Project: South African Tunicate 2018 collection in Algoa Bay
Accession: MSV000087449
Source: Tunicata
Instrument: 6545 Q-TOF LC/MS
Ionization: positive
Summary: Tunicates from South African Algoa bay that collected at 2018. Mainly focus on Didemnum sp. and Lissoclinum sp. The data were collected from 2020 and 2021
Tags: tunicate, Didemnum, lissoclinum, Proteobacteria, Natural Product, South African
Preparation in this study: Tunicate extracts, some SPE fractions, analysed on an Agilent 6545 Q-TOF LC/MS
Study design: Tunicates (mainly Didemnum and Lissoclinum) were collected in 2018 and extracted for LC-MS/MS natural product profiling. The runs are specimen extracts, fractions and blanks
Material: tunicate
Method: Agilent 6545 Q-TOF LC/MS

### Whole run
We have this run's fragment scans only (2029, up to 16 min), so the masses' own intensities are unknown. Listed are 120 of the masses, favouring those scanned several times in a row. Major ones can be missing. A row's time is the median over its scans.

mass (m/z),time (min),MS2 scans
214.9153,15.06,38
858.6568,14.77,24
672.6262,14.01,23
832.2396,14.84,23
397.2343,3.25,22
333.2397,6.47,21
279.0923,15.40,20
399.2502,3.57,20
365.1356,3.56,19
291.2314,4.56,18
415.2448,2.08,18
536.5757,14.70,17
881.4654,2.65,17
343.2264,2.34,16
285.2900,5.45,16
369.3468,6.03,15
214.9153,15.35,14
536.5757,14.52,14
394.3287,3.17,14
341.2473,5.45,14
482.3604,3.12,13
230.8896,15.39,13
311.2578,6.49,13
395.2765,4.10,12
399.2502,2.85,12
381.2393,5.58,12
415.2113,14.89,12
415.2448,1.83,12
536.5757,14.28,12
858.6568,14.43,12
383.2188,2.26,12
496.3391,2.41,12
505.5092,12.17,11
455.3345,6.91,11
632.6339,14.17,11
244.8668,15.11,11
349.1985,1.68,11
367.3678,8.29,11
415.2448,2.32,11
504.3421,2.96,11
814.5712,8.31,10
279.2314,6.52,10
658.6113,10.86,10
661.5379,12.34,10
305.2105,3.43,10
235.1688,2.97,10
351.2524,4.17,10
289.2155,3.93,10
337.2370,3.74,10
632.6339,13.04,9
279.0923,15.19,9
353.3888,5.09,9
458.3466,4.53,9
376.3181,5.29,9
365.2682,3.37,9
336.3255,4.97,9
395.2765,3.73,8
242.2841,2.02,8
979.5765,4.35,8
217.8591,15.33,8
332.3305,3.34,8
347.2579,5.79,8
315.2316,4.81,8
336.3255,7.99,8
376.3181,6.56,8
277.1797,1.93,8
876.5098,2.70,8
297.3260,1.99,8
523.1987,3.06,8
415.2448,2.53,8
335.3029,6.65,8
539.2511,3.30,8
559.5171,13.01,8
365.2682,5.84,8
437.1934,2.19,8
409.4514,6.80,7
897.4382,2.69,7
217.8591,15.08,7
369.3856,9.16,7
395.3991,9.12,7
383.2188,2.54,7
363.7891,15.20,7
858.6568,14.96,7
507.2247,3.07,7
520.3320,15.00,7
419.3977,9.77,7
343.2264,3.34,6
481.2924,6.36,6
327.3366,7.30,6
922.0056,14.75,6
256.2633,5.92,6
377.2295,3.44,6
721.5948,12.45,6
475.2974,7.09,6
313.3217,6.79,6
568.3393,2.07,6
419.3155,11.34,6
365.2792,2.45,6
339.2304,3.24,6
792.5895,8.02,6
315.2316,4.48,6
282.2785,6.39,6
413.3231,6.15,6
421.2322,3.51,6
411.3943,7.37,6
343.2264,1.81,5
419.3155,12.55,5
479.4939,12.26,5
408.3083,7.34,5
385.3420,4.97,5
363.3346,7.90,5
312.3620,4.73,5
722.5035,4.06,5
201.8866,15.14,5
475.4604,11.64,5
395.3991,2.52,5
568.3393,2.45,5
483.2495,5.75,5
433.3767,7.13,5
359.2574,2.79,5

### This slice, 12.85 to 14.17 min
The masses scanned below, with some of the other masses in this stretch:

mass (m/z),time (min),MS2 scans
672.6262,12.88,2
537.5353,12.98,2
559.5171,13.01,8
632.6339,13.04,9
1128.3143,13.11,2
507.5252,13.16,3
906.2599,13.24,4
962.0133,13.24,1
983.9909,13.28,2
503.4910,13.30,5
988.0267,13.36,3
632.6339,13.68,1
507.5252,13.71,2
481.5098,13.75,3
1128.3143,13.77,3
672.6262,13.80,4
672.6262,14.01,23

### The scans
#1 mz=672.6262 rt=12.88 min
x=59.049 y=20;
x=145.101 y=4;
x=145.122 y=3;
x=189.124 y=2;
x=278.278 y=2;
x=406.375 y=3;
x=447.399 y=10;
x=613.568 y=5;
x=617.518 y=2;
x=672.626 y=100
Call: Fragments with one fitting formula: 145.101 C11H13+, 59.049 C3H7O+. Ranked ion formulas (unconfirmed): C44H82NO3+, score 0.12.

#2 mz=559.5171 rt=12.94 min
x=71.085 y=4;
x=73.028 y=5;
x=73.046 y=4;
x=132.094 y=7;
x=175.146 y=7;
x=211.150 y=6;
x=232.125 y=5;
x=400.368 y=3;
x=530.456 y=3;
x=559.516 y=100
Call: Tentative composition C34H68N2NaO2+. Another ion of the same compound would help confirm this.

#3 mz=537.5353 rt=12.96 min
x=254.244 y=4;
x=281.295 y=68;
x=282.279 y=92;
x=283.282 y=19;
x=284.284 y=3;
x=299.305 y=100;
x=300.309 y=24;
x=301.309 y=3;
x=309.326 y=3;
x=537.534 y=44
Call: Tentatively N-[2-(hexadecanoylamino)ethyl]hexadecanamide, CCCCCCCCCCCCCCCC(=O)NCCNC(=O)CCCCCCCCCCCCCCC or a related isomer (C34H68N2O2, [M+H]+). (p = 0.67). Likely class: Fatty Acyls.
Peak formulas, by exact mass:
537.534 precursor
299.305 C18H39N2O+
282.279 C18H36NO+
281.295 C18H37N2+

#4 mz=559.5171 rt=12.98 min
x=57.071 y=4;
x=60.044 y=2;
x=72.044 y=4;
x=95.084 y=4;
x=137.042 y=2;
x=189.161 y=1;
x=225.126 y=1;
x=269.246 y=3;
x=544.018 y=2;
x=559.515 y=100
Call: Comes out with scan 3, and the two masses fit one molecule, C34H68N2O2, as [M+H]+ there and [M+Na]+ here. The ion is then C34H68N2NaO2+.

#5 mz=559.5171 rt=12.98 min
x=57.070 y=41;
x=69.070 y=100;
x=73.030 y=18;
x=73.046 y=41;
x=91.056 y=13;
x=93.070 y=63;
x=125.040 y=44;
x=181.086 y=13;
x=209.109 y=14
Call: Appears at about the same time as scan 3, and together they fit one molecule, C34H68N2O2, as [M+H]+ there and [M+Na]+ here. The ion is then C34H68N2NaO2+.
Peak formulas, by exact mass:
93.070 C7H9+
69.070 C5H9+
57.070 C4H9+

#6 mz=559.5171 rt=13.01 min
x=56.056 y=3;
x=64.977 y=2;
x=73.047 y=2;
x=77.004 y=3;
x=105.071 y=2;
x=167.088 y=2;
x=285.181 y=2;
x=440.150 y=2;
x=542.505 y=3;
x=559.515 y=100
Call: Elutes with scan 3, and together they fit one molecule, C34H68N2O2, as [M+H]+ there and [M+Na]+ here. That would make the ion C34H68N2NaO2+.

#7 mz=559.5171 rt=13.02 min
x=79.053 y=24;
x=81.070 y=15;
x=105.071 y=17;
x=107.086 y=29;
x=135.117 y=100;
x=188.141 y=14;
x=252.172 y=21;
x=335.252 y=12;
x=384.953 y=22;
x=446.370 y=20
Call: Comes out with scan 3, and the two masses fit one molecule, C34H68N2O2, as [M+H]+ there and [M+Na]+ here. So this ion is probably C34H68N2NaO2+.
Peak formulas, by exact mass:
188.141 C11H19NNa+
135.117 C10H15+
107.086 C8H11+
81.070 C6H9+
79.053 C6H7+

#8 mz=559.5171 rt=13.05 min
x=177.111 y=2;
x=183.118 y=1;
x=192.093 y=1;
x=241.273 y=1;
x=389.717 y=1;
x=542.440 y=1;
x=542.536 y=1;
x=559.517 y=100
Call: Appears at about the same time as scan 3, and together they fit one molecule, C34H68N2O2, as [M+H]+ there and [M+Na]+ here. The ion is then C34H68N2NaO2+.

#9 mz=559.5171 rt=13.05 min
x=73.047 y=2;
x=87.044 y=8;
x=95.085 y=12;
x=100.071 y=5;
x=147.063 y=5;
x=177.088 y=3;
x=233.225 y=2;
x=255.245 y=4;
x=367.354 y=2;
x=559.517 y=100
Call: Appears at about the same time as scan 3, and together they fit one molecule, C34H68N2O2, as [M+H]+ there and [M+Na]+ here. Tentatively N-[2-(hexadecanoylamino)ethyl]hexadecanamide, CCCCCCCCCCCCCCCC(=O)NCCNC(=O)CCCCCCCCCCCCCCC or a related isomer (C34H68N2O2, [M+Na]+). (p = 0.60). Likely class: Fatty Acyls. Another ion of the same compound would help confirm this.
Peak formulas, by exact mass:
559.517 precursor
367.354 C24H47O2+
233.225 C17H29+
177.088 C9H14NaO2+
95.085 C7H11+
87.044 C4H7O2+

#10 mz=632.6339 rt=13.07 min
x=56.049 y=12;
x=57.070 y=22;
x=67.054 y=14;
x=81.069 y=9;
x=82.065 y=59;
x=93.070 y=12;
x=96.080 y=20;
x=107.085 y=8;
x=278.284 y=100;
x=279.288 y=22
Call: C42H82NO2+; most likely C42H83NO3 as [M+H-H2O]+. No structure assigned. (p = 0.92). Likely class: Sphingolipids.
Peak formulas, by exact mass:
278.284 C19H36N+
107.085 C8H11+
96.080 C6H10N+
93.070 C7H9+
82.065 C5H8N+
81.069 C6H9+
67.054 C5H7+
57.070 C4H9+
56.049 C3H6N+

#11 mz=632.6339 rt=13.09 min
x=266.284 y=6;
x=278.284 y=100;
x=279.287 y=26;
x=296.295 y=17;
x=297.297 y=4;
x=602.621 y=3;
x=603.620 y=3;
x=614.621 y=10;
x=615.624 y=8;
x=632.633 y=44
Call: C42H82NO2+; most likely C42H83NO3 as [M+H-H2O]+. No structure assigned. (p = 0.95). Likely class: Sphingolipids.
Peak formulas, by exact mass:
632.633 precursor
614.621 C42H80NO+ (loss of H2O)
296.295 C19H38NO+
278.284 C19H36N+
266.284 C18H36N+

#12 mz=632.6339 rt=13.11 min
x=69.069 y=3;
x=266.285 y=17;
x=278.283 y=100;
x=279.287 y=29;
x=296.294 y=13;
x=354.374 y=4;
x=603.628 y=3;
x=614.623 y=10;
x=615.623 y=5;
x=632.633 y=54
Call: C42H82NO2+; most likely C42H83NO3 as [M+H-H2O]+. No structure assigned. (p = 0.93). Likely class: Sphingolipids.
Peak formulas, by exact mass:
632.633 precursor
614.623 C42H80NO+ (loss of H2O)
296.294 C19H38NO+
278.283 C19H36N+
266.285 C18H36N+

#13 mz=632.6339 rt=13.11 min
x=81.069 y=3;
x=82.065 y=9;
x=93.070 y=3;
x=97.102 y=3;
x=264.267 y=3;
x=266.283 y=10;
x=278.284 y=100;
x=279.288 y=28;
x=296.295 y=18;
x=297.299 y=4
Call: C42H82NO2+; most likely C42H83NO3 as [M+H-H2O]+. No structure assigned. (p = 0.96). Likely class: Sphingolipids.
Peak formulas, by exact mass:
296.295 C19H38NO+
278.284 C19H36N+
266.283 C18H36N+
82.065 C5H8N+

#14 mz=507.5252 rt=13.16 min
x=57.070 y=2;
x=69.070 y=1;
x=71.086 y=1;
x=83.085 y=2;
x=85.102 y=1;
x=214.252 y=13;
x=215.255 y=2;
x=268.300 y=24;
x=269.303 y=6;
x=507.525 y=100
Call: Composition C33H67N2O+; not identified further. (p = 0.97).
Peak formulas, by exact mass:
507.525 precursor
268.300 C18H38N+
214.252 C14H32N+
85.102 C6H13+
83.085 C6H11+
71.086 C5H11+
57.070 C4H9+

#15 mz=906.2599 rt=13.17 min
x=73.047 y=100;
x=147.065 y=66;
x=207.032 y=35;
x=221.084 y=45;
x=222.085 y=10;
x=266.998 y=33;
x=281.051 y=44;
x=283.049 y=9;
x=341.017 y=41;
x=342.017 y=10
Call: Likely siloxane background ion. (p = 0.95)

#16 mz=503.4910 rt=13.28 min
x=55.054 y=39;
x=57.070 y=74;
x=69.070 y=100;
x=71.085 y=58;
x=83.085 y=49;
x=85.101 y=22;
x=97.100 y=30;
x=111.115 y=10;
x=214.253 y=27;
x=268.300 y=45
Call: Fragments with one fitting formula: 97.100 C7H13+, 85.101 C6H13+, 83.085 C6H11+, 71.085 C5H11+, 69.070 C5H9+, 57.070 C4H9+, 55.054 C4H7+. Ranked ion formulas (unconfirmed): C33H63N2O+, score 0.09.

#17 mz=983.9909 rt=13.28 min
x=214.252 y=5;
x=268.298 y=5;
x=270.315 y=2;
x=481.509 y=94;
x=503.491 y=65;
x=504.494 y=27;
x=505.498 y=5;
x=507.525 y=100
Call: Tentative composition C62H128N4NaO2+. Another ion of the same compound would help confirm this. (p = 0.59).
Peak formulas, by exact mass:
507.525 C33H67N2O+
481.509 C31H65N2O+
268.298 C18H38N+
214.252 C14H32N+

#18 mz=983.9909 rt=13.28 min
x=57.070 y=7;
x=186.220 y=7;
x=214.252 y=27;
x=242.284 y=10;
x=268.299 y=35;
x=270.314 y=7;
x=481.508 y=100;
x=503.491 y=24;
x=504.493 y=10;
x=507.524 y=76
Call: Tentative composition C62H128N4NaO2+. Another ion of the same compound would help confirm this. (p = 0.69).
Peak formulas, by exact mass:
507.524 C33H67N2O+
481.508 C31H65N2O+
270.314 C18H40N+
268.299 C18H38N+
242.284 C16H36N+
214.252 C14H32N+
186.220 C12H28N+
57.070 C4H9+

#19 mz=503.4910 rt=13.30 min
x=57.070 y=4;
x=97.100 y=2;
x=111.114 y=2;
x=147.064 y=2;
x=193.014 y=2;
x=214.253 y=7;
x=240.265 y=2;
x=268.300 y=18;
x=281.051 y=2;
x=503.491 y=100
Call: Tentative composition C31H64N2NaO+. Another ion of the same compound would help confirm this. (p = 0.64).
Peak formulas, by exact mass:
503.491 precursor
268.300 C18H38N+
214.253 C14H32N+
97.100 C7H13+
57.070 C4H9+

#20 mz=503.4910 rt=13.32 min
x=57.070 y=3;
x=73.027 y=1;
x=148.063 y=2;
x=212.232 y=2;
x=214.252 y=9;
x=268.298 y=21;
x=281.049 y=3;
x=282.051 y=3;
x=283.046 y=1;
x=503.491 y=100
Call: Tentative composition C31H64N2NaO+. Another ion of the same compound would help confirm this. (p = 0.68).
Peak formulas, by exact mass:
503.491 precursor
268.298 C18H38N+
214.252 C14H32N+
57.070 C4H9+

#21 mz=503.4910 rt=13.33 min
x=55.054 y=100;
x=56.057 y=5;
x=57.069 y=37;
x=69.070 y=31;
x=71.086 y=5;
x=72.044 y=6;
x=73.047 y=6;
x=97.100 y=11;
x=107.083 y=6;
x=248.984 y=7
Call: Tentative composition C31H64N2NaO+. Another ion of the same compound would help confirm this. (p = 0.74).
Peak formulas, by exact mass:
97.100 C7H13+
72.044 C3H6NO+
71.086 C5H11+
69.070 C5H9+
57.069 C4H9+
55.054 C4H7+

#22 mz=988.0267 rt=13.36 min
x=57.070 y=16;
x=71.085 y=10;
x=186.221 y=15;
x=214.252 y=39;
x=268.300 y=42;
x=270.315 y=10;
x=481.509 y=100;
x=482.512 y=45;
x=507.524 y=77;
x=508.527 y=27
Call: Fragments with one fitting formula: 71.085 C5H11+, 57.070 C4H9+.

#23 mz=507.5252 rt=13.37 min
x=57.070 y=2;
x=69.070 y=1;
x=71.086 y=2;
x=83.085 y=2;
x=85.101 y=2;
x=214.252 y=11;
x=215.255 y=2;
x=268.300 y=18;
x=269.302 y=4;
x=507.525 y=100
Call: Composition C33H67N2O+; not identified further. (p = 0.97).
Peak formulas, by exact mass:
507.525 precursor
268.300 C18H38N+
214.252 C14H32N+
85.101 C6H13+
83.085 C6H11+
71.086 C5H11+
69.070 C5H9+
57.070 C4H9+

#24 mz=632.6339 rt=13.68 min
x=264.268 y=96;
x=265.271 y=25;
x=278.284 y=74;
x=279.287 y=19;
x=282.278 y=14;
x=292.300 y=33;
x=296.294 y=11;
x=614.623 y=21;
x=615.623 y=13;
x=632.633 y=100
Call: Lipid: Cer 42:1;O2 (C42H83NO3, [M+H-H2O]+). Only the total of carbons and double bonds is known.
Peak formulas, by exact mass:
632.633 precursor
614.623 C42H80NO+ (loss of H2O)
296.294 C19H38NO+
292.300 C20H38N+
282.278 C18H36NO+
278.284 C19H36N+
264.268 C18H34N+

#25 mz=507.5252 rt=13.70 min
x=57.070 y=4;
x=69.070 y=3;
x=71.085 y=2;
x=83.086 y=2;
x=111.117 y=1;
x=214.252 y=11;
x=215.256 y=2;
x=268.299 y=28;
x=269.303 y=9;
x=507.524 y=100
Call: C33H67N2O+; most likely C33H66N2O as [M+H]+. No structure assigned. (p = 0.96).
Structure candidates for C33H66N2O [M+H]+, most likely first:
CCCCCCCCC=CCCCCCCCCNC(=O)NCCCCCCCCCCCCCC (in silico): 0.20
something else: 0.80
Peak formulas, by exact mass:
507.524 precursor
268.299 C18H38N+
214.252 C14H32N+
111.117 C8H15+
83.086 C6H11+
71.085 C5H11+
69.070 C5H9+
57.070 C4H9+

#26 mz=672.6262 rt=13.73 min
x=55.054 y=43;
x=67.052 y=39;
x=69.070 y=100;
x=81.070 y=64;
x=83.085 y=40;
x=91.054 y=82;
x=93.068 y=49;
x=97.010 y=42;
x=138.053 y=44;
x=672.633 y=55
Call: Fragments with one fitting formula: 91.054 C7H7+, 83.085 C6H11+, 81.070 C6H9+, 69.070 C5H9+, 55.054 C4H7+. Possible markers: 91.054 (benzyl or tropylium).

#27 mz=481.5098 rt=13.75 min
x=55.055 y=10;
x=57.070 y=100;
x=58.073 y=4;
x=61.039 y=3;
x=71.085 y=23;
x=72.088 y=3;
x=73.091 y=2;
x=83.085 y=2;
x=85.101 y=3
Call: Composition C31H65N2O+; not identified further. (p = 1.00).
Peak formulas, by exact mass:
71.085 C5H11+
57.070 C4H9+
55.055 C4H7+

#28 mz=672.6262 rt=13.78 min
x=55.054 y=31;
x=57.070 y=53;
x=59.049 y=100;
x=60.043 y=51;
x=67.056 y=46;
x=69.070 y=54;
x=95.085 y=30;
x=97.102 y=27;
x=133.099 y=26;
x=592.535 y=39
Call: Tentatively the lipid Cer 44:4;O2 (C44H81NO3, [M+H]+). This scan alone may not settle the call. (p = 0.63).
Peak formulas, by exact mass:
95.085 C7H11+
69.070 C5H9+
60.043 C2H6NO+
59.049 C3H7O+
57.070 C4H9+
55.054 C4H7+

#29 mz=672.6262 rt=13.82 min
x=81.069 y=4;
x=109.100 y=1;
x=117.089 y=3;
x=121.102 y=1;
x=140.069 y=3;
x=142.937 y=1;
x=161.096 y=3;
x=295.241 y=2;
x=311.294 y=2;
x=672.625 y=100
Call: Tentative composition C44H82NO3+. This scan alone may not settle the call. (p = 0.72).
Peak formulas, by exact mass:
672.625 precursor
311.294 C20H39O2+
295.241 C22H31+
161.096 C11H13O+
140.069 C7H10NO2+
121.102 C9H13+
109.100 C8H13+

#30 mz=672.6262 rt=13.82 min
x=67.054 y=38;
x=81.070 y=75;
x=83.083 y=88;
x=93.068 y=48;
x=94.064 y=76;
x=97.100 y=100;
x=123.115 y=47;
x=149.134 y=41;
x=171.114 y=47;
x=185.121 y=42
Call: Tentative composition C44H82NO3+. This scan alone may not settle the call.

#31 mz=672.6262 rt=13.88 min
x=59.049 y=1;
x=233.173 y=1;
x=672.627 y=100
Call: Tentative composition C44H82NO3+. This scan alone may not settle the call. (p = 0.73).
Peak formulas, by exact mass:
672.627 precursor
59.049 C3H7O+

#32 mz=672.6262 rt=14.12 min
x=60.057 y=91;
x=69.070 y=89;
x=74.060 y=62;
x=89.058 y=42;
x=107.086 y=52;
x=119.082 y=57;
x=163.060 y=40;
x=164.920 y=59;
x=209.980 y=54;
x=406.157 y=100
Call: Tentative composition C42H83NNaO3+. Another ion of the same compound would help confirm this. (p = 0.80).
Peak formulas, by exact mass:
107.086 C8H11+
74.060 C3H8NO+
69.070 C5H9+

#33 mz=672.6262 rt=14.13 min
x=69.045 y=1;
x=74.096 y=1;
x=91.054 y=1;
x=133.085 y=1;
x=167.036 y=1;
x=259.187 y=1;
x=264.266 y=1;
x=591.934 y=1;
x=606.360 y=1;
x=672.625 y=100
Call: Tentative composition C42H83NNaO3+. Another ion of the same compound would help confirm this.

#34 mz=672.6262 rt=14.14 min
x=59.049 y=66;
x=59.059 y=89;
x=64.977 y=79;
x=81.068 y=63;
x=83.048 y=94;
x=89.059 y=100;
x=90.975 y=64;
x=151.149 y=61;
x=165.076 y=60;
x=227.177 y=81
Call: Tentative composition C42H83NNaO3+. Another ion of the same compound would help confirm this.

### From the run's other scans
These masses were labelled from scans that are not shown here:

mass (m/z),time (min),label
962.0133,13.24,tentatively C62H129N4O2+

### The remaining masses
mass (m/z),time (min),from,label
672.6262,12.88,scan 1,unknown
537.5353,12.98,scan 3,"tentatively N-[2-(hexadecanoylamino)ethyl]hexadecanamide or an isomer, C34H68N2O2 [M+H]+, usually a lab contaminant"
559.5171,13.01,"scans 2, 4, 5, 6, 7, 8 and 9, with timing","probably [M+Na]+ of the molecule that gives 537.5353 (tentatively N-[2-(hexadecanoylamino)ethyl]hexadecanamide or an isomer), usually a lab contaminant"
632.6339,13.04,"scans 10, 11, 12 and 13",probably C42H83NO3 [M+H-H2O]+
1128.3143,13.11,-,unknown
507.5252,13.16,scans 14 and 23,C33H67N2O+
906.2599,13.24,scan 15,probably a siloxane background ion
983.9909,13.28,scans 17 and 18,tentatively C62H128N4NaO2+
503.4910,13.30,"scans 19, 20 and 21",tentatively C31H64N2NaO+
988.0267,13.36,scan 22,unknown
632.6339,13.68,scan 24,"Cer 42:1;O2, C42H83NO3 [M+H-H2O]+"
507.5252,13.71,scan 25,probably C33H66N2O [M+H]+
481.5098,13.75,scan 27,C31H65N2O+
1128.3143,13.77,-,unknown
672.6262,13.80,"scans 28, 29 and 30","tentatively Cer 44:4;O2, C44H81NO3 [M+H]+"
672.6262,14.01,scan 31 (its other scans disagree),tentatively C44H82NO3+

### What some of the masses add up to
- At 12.98 min, 2 masses probably come from one molecule, tentatively N-[2-(hexadecanoylamino)ethyl]hexadecanamide or an isomer (C34H68N2O2), usually a lab contaminant: 537.5353 [M+H]+ and 559.5171 [M+Na]+.